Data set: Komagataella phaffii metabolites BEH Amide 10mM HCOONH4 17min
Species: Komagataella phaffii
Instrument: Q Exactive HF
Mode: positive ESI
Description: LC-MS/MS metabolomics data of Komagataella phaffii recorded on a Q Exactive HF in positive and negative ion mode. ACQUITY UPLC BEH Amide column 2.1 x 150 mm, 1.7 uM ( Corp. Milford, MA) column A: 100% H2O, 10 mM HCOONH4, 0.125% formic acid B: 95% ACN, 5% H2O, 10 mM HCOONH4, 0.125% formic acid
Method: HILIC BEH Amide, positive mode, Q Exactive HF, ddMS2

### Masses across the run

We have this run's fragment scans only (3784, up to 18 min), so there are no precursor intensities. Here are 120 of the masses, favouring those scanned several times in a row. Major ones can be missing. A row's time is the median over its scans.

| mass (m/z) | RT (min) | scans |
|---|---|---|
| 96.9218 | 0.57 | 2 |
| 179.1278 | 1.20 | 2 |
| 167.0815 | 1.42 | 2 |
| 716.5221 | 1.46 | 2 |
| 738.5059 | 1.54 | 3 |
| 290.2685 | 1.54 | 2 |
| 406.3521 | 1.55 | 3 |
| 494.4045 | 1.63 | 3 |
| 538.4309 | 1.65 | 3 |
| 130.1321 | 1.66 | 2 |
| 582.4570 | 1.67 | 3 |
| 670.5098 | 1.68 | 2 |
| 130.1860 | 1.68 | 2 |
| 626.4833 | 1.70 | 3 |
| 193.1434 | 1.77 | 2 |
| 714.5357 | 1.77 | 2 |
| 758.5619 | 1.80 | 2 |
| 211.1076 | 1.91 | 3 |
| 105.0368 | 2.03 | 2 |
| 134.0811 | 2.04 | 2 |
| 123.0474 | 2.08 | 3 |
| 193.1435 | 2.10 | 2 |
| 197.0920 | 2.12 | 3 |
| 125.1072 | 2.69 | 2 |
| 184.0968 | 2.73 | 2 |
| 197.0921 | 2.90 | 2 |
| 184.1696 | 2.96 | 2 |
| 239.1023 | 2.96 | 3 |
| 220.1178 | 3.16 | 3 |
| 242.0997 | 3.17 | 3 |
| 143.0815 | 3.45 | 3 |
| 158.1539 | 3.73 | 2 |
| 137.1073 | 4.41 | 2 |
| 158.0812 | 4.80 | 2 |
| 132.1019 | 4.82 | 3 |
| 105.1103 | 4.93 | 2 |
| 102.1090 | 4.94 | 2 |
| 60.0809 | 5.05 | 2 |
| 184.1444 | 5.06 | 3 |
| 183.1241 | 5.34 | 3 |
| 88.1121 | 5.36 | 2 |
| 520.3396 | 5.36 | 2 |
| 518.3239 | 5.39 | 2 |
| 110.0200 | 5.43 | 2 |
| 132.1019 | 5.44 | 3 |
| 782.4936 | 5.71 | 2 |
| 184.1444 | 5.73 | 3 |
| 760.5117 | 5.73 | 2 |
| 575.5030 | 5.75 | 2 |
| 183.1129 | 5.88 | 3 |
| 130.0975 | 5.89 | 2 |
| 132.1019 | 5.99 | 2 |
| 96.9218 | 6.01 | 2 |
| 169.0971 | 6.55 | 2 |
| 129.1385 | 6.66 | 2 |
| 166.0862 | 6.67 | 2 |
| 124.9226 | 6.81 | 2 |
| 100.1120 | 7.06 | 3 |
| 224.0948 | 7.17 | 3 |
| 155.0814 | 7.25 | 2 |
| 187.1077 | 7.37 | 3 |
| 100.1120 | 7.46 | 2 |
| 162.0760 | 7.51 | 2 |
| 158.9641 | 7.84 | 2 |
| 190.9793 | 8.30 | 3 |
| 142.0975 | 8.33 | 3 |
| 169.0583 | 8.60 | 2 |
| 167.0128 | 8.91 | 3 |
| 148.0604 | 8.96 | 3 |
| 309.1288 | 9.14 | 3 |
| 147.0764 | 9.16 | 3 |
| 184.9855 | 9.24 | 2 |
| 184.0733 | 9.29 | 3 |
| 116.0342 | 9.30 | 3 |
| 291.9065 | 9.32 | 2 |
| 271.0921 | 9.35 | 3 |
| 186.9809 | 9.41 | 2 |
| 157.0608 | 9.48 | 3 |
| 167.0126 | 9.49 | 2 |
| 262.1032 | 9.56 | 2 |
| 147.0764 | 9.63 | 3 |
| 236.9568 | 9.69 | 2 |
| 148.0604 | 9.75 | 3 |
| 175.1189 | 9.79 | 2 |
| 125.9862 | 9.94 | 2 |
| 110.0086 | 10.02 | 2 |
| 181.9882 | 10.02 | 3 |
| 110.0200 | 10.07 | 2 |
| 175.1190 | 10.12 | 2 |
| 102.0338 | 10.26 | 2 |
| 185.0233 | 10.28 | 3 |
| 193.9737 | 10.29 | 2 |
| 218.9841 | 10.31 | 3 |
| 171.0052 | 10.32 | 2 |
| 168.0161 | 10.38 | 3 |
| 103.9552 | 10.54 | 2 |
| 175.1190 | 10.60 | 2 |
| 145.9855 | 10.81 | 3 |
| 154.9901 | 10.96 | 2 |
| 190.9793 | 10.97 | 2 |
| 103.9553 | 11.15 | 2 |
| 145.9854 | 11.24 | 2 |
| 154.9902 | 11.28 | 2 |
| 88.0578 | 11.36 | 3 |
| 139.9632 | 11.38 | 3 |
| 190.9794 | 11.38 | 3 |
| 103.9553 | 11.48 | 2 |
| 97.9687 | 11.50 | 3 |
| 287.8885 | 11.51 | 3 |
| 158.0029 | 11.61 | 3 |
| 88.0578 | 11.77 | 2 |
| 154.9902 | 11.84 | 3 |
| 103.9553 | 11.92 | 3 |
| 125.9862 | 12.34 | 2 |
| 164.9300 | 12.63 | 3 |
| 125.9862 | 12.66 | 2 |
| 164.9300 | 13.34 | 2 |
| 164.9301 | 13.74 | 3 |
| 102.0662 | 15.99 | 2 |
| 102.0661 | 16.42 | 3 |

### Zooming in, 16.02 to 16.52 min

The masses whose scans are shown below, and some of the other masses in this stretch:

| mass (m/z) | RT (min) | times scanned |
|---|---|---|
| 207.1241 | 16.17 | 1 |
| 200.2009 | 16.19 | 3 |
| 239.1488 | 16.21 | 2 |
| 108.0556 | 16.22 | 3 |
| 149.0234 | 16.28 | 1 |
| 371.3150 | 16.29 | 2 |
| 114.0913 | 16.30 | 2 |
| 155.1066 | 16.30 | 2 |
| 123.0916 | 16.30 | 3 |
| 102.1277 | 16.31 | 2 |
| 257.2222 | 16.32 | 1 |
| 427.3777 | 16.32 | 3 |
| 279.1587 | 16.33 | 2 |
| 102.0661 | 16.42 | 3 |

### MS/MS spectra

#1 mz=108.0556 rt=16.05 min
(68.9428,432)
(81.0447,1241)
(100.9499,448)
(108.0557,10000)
C5H6N3+; most likely C5H5N3 as [M+H]+. No structure assigned.
Chance of each structure for C5H5N3 [M+H]+:
2-(1H-imidazol-5-yl)acetonitrile, N#CCc1cnc[nH]1: 0.10
2-(1H-pyrazol-5-yl)acetonitrile, N#CCc1ccn[nH]1: 0.05
something else: 0.85
Peaks:
81.0447 = C4H5N2+ loss of HCN
108.0557 = C5H6N3+ precursor

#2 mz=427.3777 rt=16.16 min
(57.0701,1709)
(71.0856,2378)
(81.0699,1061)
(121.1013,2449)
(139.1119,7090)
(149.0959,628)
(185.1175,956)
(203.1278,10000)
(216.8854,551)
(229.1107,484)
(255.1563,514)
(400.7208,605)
C26H51O4+; most likely C26H50O4 as [M+H]+. No structure assigned. Likely class: Fatty Acyls.
Peaks:
57.0701 = C4H9+
71.0856 = C5H11+
81.0699 = C6H9+
121.1013 = C9H13+
139.1119 = C9H15O+
149.0959 = C10H13O+
185.1175 = C10H17O3+
203.1278 = C10H19O4+

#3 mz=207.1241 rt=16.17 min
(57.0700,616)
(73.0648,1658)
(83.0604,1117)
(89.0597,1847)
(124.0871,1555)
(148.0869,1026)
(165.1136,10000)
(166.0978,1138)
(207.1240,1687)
Composition C10H15N4O+; not identified further.
Peaks:
57.0700 = C4H9+ loss of C6H6N4O
73.0648 = C4H9O+ loss of C6H6N4
83.0604 = C4H7N2+ loss of C6H8N2O
124.0871 = C6H10N3+ loss of C4H5NO
148.0869 = C8H10N3+ loss of C2H5NO
165.1136 = C8H13N4+ loss of C2H2O
166.0978 = C8H12N3O+ loss of C2H3N
207.1240 = C10H15N4O+ precursor

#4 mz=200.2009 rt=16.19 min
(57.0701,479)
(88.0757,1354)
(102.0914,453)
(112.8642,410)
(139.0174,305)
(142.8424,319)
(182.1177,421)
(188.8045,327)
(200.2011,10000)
C12H26NO+; most likely C12H25NO as [M+H]+. No structure assigned.
Chance of each structure for C12H25NO [M+H]+:
Dodecanamide, CCCCCCCCCCCC(N)=O: 0.49
N-octylbutanamide, CCCCCCCCNC(=O)CCC: 0.06
something else: 0.45
Peaks:
57.0701 = C4H9+ loss of C8H17NO
88.0757 = C4H10NO+ loss of C8H16
102.0914 = C5H12NO+ loss of C7H14
200.2011 = C12H26NO+ precursor

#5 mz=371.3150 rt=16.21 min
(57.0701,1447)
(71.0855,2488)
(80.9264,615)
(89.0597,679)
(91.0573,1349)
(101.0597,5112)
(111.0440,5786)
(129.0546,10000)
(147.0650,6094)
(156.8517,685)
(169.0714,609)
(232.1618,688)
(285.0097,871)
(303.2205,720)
Tentative: Di(2-ethylhexyl) adipate (C22H42O4, [M+H]+), CCCCC(CC)COC(=O)CCCCC(=O)OCC(CC)CCCC, or a close isomer. Compound class: Fatty Acyls.
Peaks:
57.0701 = C4H9+
71.0855 = C5H11+
101.0597 = C5H9O2+
111.0440 = C6H7O2+
129.0546 = C6H9O3+
147.0650 = C6H11O4+

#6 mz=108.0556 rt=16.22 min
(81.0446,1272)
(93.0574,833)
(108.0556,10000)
C5H6N3+; most likely C5H5N3 as [M+H]+. No structure assigned.
Peaks:
81.0446 = C4H5N2+ loss of HCN
108.0556 = C5H6N3+ precursor

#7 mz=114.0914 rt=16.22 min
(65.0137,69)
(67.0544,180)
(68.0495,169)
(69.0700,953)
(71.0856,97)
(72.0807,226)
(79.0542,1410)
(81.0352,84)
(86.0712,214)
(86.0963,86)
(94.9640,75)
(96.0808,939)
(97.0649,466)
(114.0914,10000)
C6H12NO+; most likely C6H11NO as [M+H]+. No structure assigned.
Chance of each structure for C6H11NO [M+H]+:
Caprolactam, OC1=NCCCCC1: 0.35
something else: 0.65
Peaks:
67.0544 = C5H7+ loss of CH5NO
68.0495 = C4H6N+ loss of C2H6O
69.0700 = C5H9+ loss of CH3NO
71.0856 = C5H11+ loss of HNCO
72.0807 = C4H10N+ loss of C2H2O
79.0542 = C6H7+ loss of H2O + NH3
86.0963 = C5H12N+ loss of CO
96.0808 = C6H10N+ loss of H2O
97.0649 = C6H9O+ loss of NH3
114.0914 = C6H12NO+ precursor

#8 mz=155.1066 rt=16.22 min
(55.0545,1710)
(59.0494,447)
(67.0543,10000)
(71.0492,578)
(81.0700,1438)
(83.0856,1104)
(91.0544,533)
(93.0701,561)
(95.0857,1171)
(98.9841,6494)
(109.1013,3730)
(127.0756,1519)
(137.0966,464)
C9H15O2+; most likely C9H14O2 as [M+H]+. No structure assigned.
Peaks:
55.0545 = C4H7+ loss of C5H8O2
59.0494 = C3H7O+ loss of C6H8O
67.0543 = C5H7+ loss of C4H8O2
71.0492 = C4H7O+ loss of C5H8O
81.0700 = C6H9+ loss of C3H6O2
83.0856 = C6H11+ loss of C3H4O2
91.0544 = C7H7+
93.0701 = C7H9+ loss of C2H6O2
95.0857 = C7H11+ loss of C2H4O2
109.1013 = C8H13+ loss of CH2O2
127.0756 = C7H11O2+ loss of C2H4
137.0966 = C9H13O+ loss of H2O

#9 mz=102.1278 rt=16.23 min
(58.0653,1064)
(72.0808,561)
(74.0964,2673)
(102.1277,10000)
C6H16N+; most likely C6H15N as [M+H]+. No structure assigned. Likely class: Organonitrogen compounds.
Chance of each structure for C6H15N [M+H]+:
Triethylamine, CCN(CC)CC: 0.45
something else: 0.55
Peaks:
58.0653 = C3H8N+ loss of C3H8
72.0808 = C4H10N+ loss of C2H6
74.0964 = C4H12N+ loss of C2H4
102.1277 = C6H16N+ precursor

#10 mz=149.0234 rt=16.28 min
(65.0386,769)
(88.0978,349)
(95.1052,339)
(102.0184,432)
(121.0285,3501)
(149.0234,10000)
Composition C8H5O3+; not identified further. Possibly formed in the source.
Peaks:
65.0386 = C5H5+ loss of C3O3
121.0285 = C7H5O2+ loss of CO
149.0234 = C8H5O3+ precursor

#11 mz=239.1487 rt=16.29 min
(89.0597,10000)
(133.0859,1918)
Tentatively pentaethylene glycol, OCCOCCOCCOCCOCCO (C10H22O6, [M+H]+).
Chance of each structure for C10H22O6 [M+H]+:
pentaethylene glycol, OCCOCCOCCOCCOCCO: 0.69
something else: 0.31
Peaks:
89.0597 = C4H9O2+ loss of C6H14O4
133.0859 = C6H13O3+ loss of C4H10O3

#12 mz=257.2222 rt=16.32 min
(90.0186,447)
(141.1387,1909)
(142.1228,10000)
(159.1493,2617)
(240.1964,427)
C14H29N2O2+; most likely C14H28N2O2 as [M+H]+. No structure assigned. Likely class: Fatty Acyls.
Chance of each structure for C14H28N2O2 [M+H]+:
N-[2-(hexanoylamino)ethyl]hexanamide, CCCCCC(=O)NCCNC(=O)CCCCC: 0.25
2-ethyl-N-[2-(2-ethylbutanoylamino)ethyl]butanamide, CCC(CC)C(=O)NCCNC(=O)C(CC)CC: 0.06
something else: 0.69
Peaks:
141.1387 = C8H17N2+ loss of C6H12O2
142.1228 = C8H16NO+ loss of C6H13NO
159.1493 = C8H19N2O+ loss of C6H10O
240.1964 = C14H26NO2+ loss of NH3

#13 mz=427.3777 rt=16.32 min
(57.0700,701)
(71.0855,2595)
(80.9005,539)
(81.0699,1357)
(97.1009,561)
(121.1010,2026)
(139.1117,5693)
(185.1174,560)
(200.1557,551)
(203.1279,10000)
C26H51O4+; most likely C26H50O4 as [M+H]+. No structure assigned. Likely class: Fatty Acyls.
Peaks:
57.0700 = C4H9+
71.0855 = C5H11+
81.0699 = C6H9+
97.1009 = C7H13+
121.1010 = C9H13+
139.1117 = C9H15O+
185.1174 = C10H17O3+
203.1279 = C10H19O4+

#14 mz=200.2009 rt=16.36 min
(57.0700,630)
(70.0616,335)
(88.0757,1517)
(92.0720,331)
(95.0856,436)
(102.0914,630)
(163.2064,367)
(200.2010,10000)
C12H26NO+; most likely C12H25NO as [M+H]+. No structure assigned.
Chance of each structure for C12H25NO [M+H]+:
4-octylmorpholine, CCCCCCCCN1CCOCC1: 0.28
Dodecanamide, CCCCCCCCCCCC(N)=O: 0.17
4-(6-methylheptyl)morpholine, CC(C)CCCCCN1CCOCC1: 0.05
something else: 0.50
Peaks:
57.0700 = C4H9+ loss of C8H17NO
88.0757 = C4H10NO+ loss of C8H16
95.0856 = C7H11+
102.0914 = C5H12NO+ loss of C7H14
200.2010 = C12H26NO+ precursor

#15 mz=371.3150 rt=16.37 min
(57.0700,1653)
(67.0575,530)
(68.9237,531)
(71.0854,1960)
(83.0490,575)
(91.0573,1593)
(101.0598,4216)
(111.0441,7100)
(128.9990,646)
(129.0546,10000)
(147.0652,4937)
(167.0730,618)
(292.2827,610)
Neutral formula C22H42O4 ([M+H]+); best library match Di(2-ethylhexyl) adipate, SMILES CCCCC(CC)COC(=O)CCCCC(=O)OCC(CC)CCCC. Stereochemistry is not determined. Belongs to Fatty Acyls.
Peaks:
57.0700 = C4H9+ (*CCCC)
71.0854 = C5H11+
83.0490 = C5H7O+
101.0598 = C5H9O2+
111.0441 = C6H7O2+
129.0546 = C6H9O3+
147.0652 = C6H11O4+

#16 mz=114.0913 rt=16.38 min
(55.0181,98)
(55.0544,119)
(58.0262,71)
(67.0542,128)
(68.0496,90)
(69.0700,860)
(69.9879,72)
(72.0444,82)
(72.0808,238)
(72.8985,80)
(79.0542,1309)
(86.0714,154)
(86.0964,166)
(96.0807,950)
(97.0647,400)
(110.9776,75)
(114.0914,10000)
Composition C6H12NO+; not identified further.
Peaks:
55.0181 = C3H3O+ loss of C3H9N
55.0544 = C4H7+ loss of C2H5NO
67.0542 = C5H7+ loss of CH5NO
68.0496 = C4H6N+ loss of C2H6O
69.0700 = C5H9+ loss of CH3NO
72.0444 = C3H6NO+ loss of C3H6
72.0808 = C4H10N+ loss of C2H2O
79.0542 = C6H7+ loss of H2O + NH3
86.0964 = C5H12N+ loss of CO
96.0807 = C6H10N+ loss of H2O
97.0647 = C6H9O+ loss of NH3
114.0914 = C6H12NO+ precursor

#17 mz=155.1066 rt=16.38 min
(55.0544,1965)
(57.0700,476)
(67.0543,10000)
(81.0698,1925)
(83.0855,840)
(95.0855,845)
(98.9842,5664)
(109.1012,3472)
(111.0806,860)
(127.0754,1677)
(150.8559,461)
C9H15O2+; most likely C9H14O2 as [M+H]+. No structure assigned.
Peaks:
55.0544 = C4H7+ loss of C5H8O2
57.0700 = C4H9+ loss of C5H6O2
67.0543 = C5H7+ loss of C4H8O2
81.0698 = C6H9+ loss of C3H6O2
83.0855 = C6H11+ loss of C3H4O2
95.0855 = C7H11+ loss of C2H4O2
109.1012 = C8H13+ loss of CH2O2
111.0806 = C7H11O+ loss of C2H4O
127.0754 = C7H11O2+ loss of C2H4

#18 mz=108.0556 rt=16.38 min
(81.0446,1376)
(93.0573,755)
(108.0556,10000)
C5H6N3+; most likely C5H5N3 as [M+H]+. No structure assigned.
Peaks:
81.0446 = C4H5N2+ loss of HCN
108.0556 = C5H6N3+ precursor

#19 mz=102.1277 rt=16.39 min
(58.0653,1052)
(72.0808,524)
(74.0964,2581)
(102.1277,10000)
C6H16N+; most likely C6H15N as [M+H]+. No structure assigned. Likely class: Organonitrogen compounds.
Chance of each structure for C6H15N [M+H]+:
Triethylamine, CCN(CC)CC: 0.45
something else: 0.55
Peaks:
58.0653 = C3H8N+ loss of C3H8
72.0808 = C4H10N+ loss of C2H6
74.0964 = C4H12N+ loss of C2H4
102.1277 = C6H16N+ precursor

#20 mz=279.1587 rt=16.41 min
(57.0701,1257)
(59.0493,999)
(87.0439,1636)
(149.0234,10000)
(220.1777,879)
C16H23O4+; most likely C16H22O4 as [M+H]+. No structure assigned. Likely class: Benzene and substituted derivatives.
Peaks:
57.0701 = C4H9+
59.0493 = C3H7O+
87.0439 = C4H7O2+ loss of C12H16O2
149.0234 = C8H5O3+ loss of C8H18O

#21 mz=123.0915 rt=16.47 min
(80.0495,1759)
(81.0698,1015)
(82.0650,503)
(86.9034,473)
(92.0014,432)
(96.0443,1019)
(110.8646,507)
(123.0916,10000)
Small ions: 82.0650 C5H8N+, 81.0698 C6H9+, 80.0495 C5H6N+. Formula: undetermined. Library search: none.

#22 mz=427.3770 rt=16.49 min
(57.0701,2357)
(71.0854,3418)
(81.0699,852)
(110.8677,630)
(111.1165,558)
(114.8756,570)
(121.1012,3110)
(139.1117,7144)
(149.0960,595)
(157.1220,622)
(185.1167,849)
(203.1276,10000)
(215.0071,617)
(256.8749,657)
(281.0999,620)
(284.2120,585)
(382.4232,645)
C26H51O4+; most likely C26H50O4 as [M+H]+. No structure assigned. Likely class: Fatty Acyls.
Peaks:
57.0701 = C4H9+
71.0854 = C5H11+
81.0699 = C6H9+
111.1165 = C8H15+
121.1012 = C9H13+
139.1117 = C9H15O+
149.0960 = C10H13O+
157.1220 = C9H17O2+
185.1167 = C10H17O3+
203.1276 = C10H19O4+

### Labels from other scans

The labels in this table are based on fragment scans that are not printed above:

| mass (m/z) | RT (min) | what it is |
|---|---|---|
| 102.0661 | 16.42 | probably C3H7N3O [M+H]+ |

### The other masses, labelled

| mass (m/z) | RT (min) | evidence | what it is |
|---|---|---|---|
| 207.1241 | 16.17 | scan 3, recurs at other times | C10H15N4O+ (perhaps background, or a peak's tail) |
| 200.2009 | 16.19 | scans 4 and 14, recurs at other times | probably C12H25NO [M+H]+ (perhaps background, or a peak's tail) |
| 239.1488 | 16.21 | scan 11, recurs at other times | tentatively pentaethylene glycol, C10H22O6 [M+H]+, usually a lab contaminant (perhaps background, or a peak's tail) |
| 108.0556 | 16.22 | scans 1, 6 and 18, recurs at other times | probably C5H5N3 [M+H]+ (perhaps background, or a peak's tail) |
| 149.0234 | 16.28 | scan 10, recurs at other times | C8H5O3+ (perhaps background, or a peak's tail) |
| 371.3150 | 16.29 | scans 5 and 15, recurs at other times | putatively Di(2-ethylhexyl) adipate, C22H42O4 [M+H]+, usually a lab contaminant (perhaps background, or a peak's tail) |
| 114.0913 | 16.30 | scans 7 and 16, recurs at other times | probably C6H11NO [M+H]+ (perhaps background, or a peak's tail) |
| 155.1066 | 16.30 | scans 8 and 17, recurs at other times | probably C9H14O2 [M+H]+ (perhaps background, or a peak's tail) |
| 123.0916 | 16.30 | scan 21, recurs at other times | unknown (perhaps background, or a peak's tail) |
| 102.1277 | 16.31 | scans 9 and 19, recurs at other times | probably C6H15N [M+H]+ (perhaps background, or a peak's tail) |
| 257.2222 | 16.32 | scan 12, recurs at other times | probably C14H28N2O2 [M+H]+ (perhaps background, or a peak's tail) |
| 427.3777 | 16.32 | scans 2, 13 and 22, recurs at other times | probably C26H50O4 [M+H]+ (perhaps background, or a peak's tail) |
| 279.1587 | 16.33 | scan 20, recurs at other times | probably C16H22O4 [M+H]+ (perhaps background, or a peak's tail) |